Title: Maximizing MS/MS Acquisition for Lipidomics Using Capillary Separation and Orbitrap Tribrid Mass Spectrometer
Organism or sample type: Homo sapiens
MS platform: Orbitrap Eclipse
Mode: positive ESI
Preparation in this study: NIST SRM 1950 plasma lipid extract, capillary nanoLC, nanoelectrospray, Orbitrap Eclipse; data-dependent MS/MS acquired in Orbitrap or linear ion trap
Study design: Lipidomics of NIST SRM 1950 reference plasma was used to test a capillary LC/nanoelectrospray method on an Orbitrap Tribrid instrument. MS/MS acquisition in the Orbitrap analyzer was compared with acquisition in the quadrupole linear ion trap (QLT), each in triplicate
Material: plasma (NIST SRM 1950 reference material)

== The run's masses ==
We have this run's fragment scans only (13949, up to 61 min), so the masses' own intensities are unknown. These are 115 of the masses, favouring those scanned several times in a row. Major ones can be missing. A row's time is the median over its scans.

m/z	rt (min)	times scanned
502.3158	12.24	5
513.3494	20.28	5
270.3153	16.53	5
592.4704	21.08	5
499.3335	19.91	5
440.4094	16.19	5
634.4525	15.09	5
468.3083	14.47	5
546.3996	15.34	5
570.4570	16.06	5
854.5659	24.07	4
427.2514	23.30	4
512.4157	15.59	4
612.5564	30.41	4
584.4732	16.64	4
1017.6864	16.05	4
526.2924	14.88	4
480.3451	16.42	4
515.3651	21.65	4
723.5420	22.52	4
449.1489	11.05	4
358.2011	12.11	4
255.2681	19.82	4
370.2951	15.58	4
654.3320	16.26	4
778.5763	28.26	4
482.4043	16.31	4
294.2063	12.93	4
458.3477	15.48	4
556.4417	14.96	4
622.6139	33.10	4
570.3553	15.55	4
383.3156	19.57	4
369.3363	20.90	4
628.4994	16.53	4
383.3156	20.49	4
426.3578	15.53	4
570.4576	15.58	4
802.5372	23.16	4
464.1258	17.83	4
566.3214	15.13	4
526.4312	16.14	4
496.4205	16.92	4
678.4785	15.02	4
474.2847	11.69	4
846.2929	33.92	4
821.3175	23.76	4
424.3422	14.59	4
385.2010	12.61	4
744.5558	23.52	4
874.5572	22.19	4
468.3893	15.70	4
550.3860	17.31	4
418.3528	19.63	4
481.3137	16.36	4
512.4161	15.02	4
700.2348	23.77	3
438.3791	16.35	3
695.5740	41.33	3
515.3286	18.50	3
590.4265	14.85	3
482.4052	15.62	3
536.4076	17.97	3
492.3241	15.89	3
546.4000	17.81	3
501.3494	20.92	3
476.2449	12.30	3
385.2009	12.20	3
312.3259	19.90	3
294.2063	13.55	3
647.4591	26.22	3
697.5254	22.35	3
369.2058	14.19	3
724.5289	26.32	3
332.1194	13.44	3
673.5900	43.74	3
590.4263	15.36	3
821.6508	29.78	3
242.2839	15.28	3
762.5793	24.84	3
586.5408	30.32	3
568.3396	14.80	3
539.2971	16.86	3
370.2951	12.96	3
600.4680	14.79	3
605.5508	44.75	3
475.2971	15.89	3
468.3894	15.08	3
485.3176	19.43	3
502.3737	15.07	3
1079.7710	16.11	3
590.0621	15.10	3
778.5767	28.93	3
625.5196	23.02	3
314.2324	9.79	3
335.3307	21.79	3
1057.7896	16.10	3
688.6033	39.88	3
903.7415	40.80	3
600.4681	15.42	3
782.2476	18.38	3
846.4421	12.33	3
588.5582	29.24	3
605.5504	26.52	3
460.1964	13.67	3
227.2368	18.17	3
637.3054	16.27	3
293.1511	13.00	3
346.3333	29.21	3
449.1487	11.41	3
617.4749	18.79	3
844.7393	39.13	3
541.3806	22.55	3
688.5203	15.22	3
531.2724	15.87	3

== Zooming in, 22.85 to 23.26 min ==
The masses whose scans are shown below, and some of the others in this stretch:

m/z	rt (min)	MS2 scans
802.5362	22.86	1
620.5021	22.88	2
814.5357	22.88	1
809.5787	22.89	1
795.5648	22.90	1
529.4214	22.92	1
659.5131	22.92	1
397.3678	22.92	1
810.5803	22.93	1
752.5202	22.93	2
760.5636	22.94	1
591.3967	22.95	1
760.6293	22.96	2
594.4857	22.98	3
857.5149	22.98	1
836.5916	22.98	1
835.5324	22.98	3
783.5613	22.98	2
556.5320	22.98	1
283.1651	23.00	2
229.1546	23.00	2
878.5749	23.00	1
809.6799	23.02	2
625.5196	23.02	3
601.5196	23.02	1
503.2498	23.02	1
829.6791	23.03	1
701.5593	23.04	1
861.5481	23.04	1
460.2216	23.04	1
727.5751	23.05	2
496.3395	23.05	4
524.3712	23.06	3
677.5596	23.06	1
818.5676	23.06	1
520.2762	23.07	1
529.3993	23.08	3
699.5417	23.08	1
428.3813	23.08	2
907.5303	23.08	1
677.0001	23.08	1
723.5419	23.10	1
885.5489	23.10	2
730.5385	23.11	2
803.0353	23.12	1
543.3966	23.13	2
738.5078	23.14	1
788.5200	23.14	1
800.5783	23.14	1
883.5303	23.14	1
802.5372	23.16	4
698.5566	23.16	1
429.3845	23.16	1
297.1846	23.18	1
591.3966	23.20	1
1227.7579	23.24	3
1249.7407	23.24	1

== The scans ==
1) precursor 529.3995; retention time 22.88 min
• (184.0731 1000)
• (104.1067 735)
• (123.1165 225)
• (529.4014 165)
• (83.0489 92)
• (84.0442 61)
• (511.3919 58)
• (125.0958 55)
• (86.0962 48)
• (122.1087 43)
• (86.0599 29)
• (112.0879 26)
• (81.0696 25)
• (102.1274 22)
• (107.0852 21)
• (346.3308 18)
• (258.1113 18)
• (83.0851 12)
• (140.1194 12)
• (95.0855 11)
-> Formula candidates: C32H53N2O4+ 0.89. Under C32H53N2O4+: fragments: 125.0958 C8H13O+, 123.1165 C9H15+, 104.1067 C5H14NO+, 86.0962 C5H12N+, 84.0442 C4H6NO+, 83.0489 C5H7O+. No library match.

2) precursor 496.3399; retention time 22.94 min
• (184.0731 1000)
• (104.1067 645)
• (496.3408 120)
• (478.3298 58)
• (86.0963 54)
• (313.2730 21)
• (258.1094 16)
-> [M+H]+ of LPC 16:0, C24H50NO7P (rule-based lipid annotation). The spectrum gives chain length, not branching or attachment site.
Peak formulas, by exact mass: 86.0963 C5H12N+; 104.1067 C5H14NO+; 184.0731 C5H15NO4P+; 496.3408 precursor

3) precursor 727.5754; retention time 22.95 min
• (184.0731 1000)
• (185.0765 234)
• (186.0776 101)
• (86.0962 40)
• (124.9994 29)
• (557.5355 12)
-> sphingomyelin; SM 36:3;O2; C41H79N2O6P; [M+H]+. Sum composition; the individual chains are not resolved.
Peak formulas, by exact mass: 86.0962 C5H12N+; 184.0731 C5H15NO4P+

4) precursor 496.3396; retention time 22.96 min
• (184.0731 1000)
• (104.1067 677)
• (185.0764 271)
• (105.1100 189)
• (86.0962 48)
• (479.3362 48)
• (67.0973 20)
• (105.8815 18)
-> [M+H]+ of LPC 16:0, C24H50NO7P (rule-based lipid annotation).
Peak formulas, by exact mass: 86.0962 C5H12N+; 104.1067 C5H14NO+; 184.0731 C5H15NO4P+

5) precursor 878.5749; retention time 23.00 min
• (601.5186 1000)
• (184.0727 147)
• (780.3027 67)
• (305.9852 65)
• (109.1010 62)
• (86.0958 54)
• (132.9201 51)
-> phosphatidylinositol; PI 36:3; C45H81O13P; [M+NH4]+.
Peak formulas, by exact mass: 109.1010 C8H13+; 305.9852 C5H9NO12P+; 601.5186 C39H69O4+

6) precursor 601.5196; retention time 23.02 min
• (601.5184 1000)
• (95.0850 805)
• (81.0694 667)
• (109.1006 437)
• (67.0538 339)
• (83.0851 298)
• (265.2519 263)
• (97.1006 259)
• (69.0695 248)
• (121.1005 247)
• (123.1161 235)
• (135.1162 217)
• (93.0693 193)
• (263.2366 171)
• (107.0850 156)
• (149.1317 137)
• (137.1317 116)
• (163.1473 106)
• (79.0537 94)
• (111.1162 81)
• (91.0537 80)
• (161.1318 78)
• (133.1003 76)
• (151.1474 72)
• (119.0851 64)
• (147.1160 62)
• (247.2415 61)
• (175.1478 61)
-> The ion is C39H69O4+. Class: Glycerolipids.
Peak formulas, by exact mass: 67.0538 C5H7+; 69.0695 C5H9+; 79.0537 C6H7+; 81.0694 C6H9+; 83.0851 C6H11+; 91.0537 C7H7+; 93.0693 C7H9+; 95.0850 C7H11+; 97.1006 C7H13+; 107.0850 C8H11+; 109.1006 C8H13+; 111.1162 C8H15+; 119.0851 C9H11+; 121.1005 C9H13+; 123.1161 C9H15+; 133.1003 C10H13+; 135.1162 C10H15+; 137.1317 C10H17+; 147.1160 C11H15+; 149.1317 C11H17+; 151.1474 C11H19+; 161.1318 C12H17+; 163.1473 C12H19+; 175.1478 C13H19+; 247.2415 C18H31+; 263.2366 C18H31O+; 265.2519 C18H33O+; 601.5184 precursor

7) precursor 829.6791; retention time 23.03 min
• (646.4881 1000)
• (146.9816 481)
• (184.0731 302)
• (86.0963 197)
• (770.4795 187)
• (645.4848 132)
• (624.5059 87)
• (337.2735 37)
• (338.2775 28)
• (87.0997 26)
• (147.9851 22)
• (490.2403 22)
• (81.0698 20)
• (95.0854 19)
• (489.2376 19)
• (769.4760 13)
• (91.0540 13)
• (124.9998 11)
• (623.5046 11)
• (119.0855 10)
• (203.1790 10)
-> Best ion formula, uncertain: C47H94N2O7P+. A better scan would help confirm this.

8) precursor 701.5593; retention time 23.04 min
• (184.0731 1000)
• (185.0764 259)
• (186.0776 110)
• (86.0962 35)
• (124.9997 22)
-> SM 34:2;O2, C39H77N2O6P, [M+H]+; sphingomyelin by its class-specific fragments.
Peak formulas, by exact mass: 184.0731 C5H15NO4P+

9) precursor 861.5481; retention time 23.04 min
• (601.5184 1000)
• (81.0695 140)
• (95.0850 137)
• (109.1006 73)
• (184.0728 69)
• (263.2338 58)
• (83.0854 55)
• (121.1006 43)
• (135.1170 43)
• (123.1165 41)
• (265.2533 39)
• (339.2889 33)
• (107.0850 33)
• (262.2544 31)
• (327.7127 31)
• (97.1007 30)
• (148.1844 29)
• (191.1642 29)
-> Comes out with scan 5, and the two masses fit one molecule, C45H81O13P, as [M+NH4]+ there and [M+H]+ here. The ion is then C45H82O13P+.
Peak formulas, by exact mass: 81.0695 C6H9+; 83.0854 C6H11+; 95.0850 C7H11+; 109.1006 C8H13+; 121.1006 C9H13+; 123.1165 C9H15+; 135.1170 C10H15+; 601.5184 C39H69O4+

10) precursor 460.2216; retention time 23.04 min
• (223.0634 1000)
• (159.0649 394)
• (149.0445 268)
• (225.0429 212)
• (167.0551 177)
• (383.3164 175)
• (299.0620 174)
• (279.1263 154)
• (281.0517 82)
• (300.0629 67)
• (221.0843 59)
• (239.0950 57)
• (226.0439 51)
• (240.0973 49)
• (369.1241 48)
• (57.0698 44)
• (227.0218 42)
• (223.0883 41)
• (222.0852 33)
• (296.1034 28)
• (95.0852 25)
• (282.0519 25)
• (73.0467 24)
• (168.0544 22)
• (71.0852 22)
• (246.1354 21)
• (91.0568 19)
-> Reads as siloxane background ion.

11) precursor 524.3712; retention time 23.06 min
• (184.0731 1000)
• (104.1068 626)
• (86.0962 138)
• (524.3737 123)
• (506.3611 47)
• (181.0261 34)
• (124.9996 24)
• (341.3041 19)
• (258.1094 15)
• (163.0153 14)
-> [M+H]+ of LPC 18:0, C26H54NO7P (rule-based lipid annotation).
Peak formulas, by exact mass: 86.0962 C5H12N+; 104.1068 C5H14NO+; 184.0731 C5H15NO4P+; 524.3737 precursor

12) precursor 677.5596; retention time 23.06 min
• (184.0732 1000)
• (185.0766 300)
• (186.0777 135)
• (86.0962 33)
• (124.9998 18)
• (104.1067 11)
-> [M+H]+ of SM 32:0;O2, C37H77N2O6P (rule-based lipid annotation).
Peak formulas, by exact mass: 184.0732 C5H15NO4P+

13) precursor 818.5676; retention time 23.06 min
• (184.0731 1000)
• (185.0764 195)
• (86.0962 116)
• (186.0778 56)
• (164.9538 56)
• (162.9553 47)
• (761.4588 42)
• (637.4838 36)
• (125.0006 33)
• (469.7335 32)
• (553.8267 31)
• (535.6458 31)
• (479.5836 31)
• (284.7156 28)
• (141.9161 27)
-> Precursor ion composition C47H81NO8P+; no structure assigned.
Peak formulas, by exact mass: 86.0962 C5H12N+; 184.0731 C5H15NO4P+

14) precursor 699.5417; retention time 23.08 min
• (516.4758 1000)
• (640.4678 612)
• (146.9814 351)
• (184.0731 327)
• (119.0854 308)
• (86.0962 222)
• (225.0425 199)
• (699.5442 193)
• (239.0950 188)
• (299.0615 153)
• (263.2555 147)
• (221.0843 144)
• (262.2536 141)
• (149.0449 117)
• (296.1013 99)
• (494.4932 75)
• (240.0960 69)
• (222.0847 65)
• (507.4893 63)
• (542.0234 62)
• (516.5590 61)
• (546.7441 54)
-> Appears at about the same time as scan 12, and together they fit one molecule, C37H77N2O6P, as [M+H]+ there and [M+Na]+ here. A weak lead: SM 32:0;O2, C37H77N2O6P, [M+Na]+.
Peak formulas, by exact mass: 86.0962 C5H12N+; 119.0854 C9H11+; 146.9814 C2H5NaO4P+; 494.4932 C32H64NO2+; 516.4758 C34H62NO2+; 640.4678 C34H68NNaO6P+ (C3H9N lost); 699.5442 precursor

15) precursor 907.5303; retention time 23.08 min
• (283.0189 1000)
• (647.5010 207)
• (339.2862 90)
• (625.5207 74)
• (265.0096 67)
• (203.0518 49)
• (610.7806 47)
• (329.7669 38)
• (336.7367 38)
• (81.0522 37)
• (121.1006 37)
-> Ion C47H81NaO13P+, likely [M+Na]+ of C47H81O13P; structure open. Class: Glycerophospholipids.
Peak formulas, by exact mass: 203.0518 C6H12NaO6+; 283.0189 C6H13NaO9P+; 339.2862 C19H40NaO3+

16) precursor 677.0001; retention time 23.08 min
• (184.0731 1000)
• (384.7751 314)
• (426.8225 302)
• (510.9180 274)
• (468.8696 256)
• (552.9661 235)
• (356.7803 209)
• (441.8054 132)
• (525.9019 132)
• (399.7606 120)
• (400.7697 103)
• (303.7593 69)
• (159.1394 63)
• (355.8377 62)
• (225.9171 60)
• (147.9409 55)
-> Reads as inorganic or metal-containing ion.

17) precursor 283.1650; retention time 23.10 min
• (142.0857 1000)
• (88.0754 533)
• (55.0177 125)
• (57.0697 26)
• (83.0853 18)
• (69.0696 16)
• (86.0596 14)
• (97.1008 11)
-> Best ion formula, uncertain: C14H23N2O4+.
Peak formulas, by exact mass: 55.0177 C3H3O+; 88.0754 C4H10NO+ (C10H13NO3 lost); 142.0857 C7H12NO2+ (C7H11NO2 lost)

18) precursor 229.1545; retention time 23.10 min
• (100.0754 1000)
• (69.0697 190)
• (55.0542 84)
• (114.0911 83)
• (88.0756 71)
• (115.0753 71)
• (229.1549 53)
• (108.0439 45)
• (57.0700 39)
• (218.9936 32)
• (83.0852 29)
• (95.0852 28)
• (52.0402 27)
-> Best ion formula, uncertain: C11H21N2O3+.
Peak formulas, by exact mass: 55.0542 C4H7+ (C7H14N2O3 lost); 69.0697 C5H9+ (C6H12N2O3 lost); 88.0756 C4H10NO+ (C7H11NO2 lost); 100.0754 C5H10NO+ (C6H11NO2 lost); 108.0439 C6H6NO+; 114.0911 C6H12NO+ (C5H9NO2 lost); 115.0753 C6H11O2+ (C5H10N2O lost); 229.1549 precursor

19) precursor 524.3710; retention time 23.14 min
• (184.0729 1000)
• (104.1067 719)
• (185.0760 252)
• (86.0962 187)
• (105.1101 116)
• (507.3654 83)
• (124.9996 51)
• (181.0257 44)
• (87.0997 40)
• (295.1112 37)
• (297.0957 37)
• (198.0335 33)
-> Level 3: LPC 18:0 | C26H54NO7P | [M+H]+.
Peak formulas, by exact mass: 86.0962 C5H12N+; 104.1067 C5H14NO+; 124.9996 C2H6O4P+; 181.0257 C5H10O5P+; 184.0729 C5H15NO4P+

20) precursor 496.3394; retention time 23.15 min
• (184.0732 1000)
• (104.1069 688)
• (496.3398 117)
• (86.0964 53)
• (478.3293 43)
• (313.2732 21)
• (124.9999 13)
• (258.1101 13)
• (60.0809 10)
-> Fragments are those of a lysophosphatidylcholine. Mass fits LPC 16:0, C24H50NO7P, as [M+H]+.
Peak formulas, by exact mass: 86.0964 C5H12N+; 104.1069 C5H14NO+; 184.0732 C5H15NO4P+; 478.3293 C24H49NO6P+ (H2O lost); 496.3398 precursor

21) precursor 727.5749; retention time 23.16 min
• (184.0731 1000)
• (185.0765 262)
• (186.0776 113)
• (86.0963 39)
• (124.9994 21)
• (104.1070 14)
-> sphingomyelin; SM 36:3;O2; C41H79N2O6P; [M+H]+.
Peak formulas, by exact mass: 184.0731 C5H15NO4P+

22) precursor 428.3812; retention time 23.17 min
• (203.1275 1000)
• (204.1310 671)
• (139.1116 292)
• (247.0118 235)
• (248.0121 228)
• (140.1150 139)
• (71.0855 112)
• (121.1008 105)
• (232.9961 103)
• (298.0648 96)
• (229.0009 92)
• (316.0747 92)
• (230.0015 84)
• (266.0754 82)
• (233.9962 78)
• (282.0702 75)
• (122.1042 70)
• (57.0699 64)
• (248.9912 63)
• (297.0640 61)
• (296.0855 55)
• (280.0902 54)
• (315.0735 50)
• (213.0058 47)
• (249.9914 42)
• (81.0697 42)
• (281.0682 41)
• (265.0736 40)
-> Ion C26H51O4+, likely [M+H]+ of C26H50O4; structure open. The selected precursor is its M+1 isotope peak.

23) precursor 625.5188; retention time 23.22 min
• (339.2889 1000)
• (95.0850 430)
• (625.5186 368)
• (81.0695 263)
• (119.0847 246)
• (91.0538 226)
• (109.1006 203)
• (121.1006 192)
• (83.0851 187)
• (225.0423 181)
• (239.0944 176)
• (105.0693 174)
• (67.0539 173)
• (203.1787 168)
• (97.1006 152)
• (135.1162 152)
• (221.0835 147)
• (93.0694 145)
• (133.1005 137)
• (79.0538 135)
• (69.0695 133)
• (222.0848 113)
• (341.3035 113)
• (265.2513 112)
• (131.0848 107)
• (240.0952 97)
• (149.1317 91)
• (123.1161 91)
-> Ion C41H69O4+, likely [M+H-H2O]+ of C41H70O5; structure open. Class: Glycerolipids.
Peak formulas, by exact mass: 67.0539 C5H7+; 69.0695 C5H9+; 79.0538 C6H7+; 81.0695 C6H9+; 83.0851 C6H11+; 91.0538 C7H7+; 93.0694 C7H9+; 95.0850 C7H11+; 97.1006 C7H13+; 105.0693 C8H9+; 109.1006 C8H13+; 119.0847 C9H11+; 121.1006 C9H13+; 123.1161 C9H15+; 131.0848 C10H11+; 133.1005 C10H13+; 135.1162 C10H15+; 149.1317 C11H17+; 203.1787 C15H23+; 265.2513 C18H33O+; 339.2889 C21H39O3+; 341.3035 C21H41O3+; 625.5186 precursor

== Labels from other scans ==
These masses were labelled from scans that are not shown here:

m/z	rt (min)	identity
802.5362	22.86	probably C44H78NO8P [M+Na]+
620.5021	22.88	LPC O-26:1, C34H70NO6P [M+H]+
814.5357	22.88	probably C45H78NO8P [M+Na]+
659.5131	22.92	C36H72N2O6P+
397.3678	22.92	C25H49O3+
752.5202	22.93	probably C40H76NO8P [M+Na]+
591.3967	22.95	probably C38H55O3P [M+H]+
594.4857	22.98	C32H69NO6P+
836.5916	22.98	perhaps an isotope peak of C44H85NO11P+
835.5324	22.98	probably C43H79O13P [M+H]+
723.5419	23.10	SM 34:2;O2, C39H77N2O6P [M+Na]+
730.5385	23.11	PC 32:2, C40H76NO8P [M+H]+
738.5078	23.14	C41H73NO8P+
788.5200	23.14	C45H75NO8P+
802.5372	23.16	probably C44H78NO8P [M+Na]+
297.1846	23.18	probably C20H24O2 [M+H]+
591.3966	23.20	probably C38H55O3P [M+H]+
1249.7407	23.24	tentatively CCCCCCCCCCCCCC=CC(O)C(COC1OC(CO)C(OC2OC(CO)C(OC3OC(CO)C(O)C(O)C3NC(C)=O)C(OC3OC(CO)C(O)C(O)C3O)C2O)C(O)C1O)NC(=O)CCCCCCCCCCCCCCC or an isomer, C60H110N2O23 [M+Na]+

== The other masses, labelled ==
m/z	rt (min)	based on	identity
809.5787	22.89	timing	probably [M+NH4]+ of the molecule that gives 814.5357 (C45H78NO8P)
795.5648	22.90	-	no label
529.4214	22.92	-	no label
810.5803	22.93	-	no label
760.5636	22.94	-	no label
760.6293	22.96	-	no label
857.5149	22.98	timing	probably [M+Na]+ of the molecule that gives 835.5324 (C43H79O13P)
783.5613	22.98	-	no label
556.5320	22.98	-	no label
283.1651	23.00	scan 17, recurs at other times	tentatively C14H23N2O4+ (perhaps background, or a peak's tail)
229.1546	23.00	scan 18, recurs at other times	tentatively C11H21N2O3+ (perhaps background, or a peak's tail)
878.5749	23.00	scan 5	PI 36:3, C45H81O13P [M+NH4]+
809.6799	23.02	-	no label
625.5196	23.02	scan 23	probably C41H70O5 [M+H-H2O]+
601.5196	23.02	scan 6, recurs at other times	C39H69O4+ (perhaps background, or a peak's tail)
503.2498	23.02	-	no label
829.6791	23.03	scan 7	tentatively C47H94N2O7P+
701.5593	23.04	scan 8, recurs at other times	SM 34:2;O2, C39H77N2O6P [M+H]+ (perhaps background, or a peak's tail)
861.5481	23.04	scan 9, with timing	probably [M+H]+ of the molecule that gives 878.5749 (PI 36:3)
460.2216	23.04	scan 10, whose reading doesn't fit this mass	no label
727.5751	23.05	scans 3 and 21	SM 36:3;O2, C41H79N2O6P [M+H]+
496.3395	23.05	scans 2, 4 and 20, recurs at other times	LPC 16:0, C24H50NO7P [M+H]+ (perhaps background, or a peak's tail)
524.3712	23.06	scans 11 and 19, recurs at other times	LPC 18:0, C26H54NO7P [M+H]+ (perhaps background, or a peak's tail)
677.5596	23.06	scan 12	SM 32:0;O2, C37H77N2O6P [M+H]+
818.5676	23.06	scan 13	C47H81NO8P+
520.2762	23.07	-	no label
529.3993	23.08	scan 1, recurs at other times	no label (perhaps background, or a peak's tail)
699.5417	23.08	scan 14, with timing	probably [M+Na]+ of the molecule that gives 677.5596 (SM 32:0;O2)
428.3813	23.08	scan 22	perhaps an isotope peak of C26H51O4+
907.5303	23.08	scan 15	probably C47H81O13P [M+Na]+
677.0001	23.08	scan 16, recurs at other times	probably an inorganic or metal-containing ion (perhaps background, or a peak's tail)
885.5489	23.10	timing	probably [M+H]+ of the molecule that gives 907.5303 (C47H81O13P)
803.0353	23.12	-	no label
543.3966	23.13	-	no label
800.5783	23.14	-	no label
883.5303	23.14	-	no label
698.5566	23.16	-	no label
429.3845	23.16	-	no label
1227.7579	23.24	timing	probably [M+H]+ of the molecule that gives 1249.7407 (C60H110N2O23)

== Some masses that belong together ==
- At 22.88 min, 2 masses probably come from one molecule, C45H78NO8P: 814.5357 [M+Na]+ and 809.5787 [M+NH4]+.
- At 22.98 min, 2 masses probably come from one molecule, C43H79O13P: 835.5324 [M+H]+ and 857.5149 [M+Na]+.
- At 23.00 min, 2 masses probably come from one molecule, PI 36:3 (C45H81O13P): 878.5749 [M+NH4]+ and 861.5481 [M+H]+.
- At 23.06 min, 2 masses probably come from one molecule, SM 32:0;O2 (C37H77N2O6P): 677.5596 [M+H]+ and 699.5417 [M+Na]+.
- At 23.08 min, 2 masses probably come from one molecule, C47H81O13P: 907.5303 [M+Na]+ and 885.5489 [M+H]+.
- At 23.24 min, 2 masses probably come from one molecule, tentatively CCCCCCCCCCCCCC=CC(O)C(COC1OC(CO)C(OC2OC(CO)C(OC3OC(CO)C(O)C(O)C3NC(C)=O)C(OC3OC(CO)C(O)C(O)C3O)C2O)C(O)C1O)NC(=O)CCCCCCCCCCCCCCC or an isomer (C60H110N2O23): 1249.7407 [M+Na]+ and 1227.7579 [M+H]+.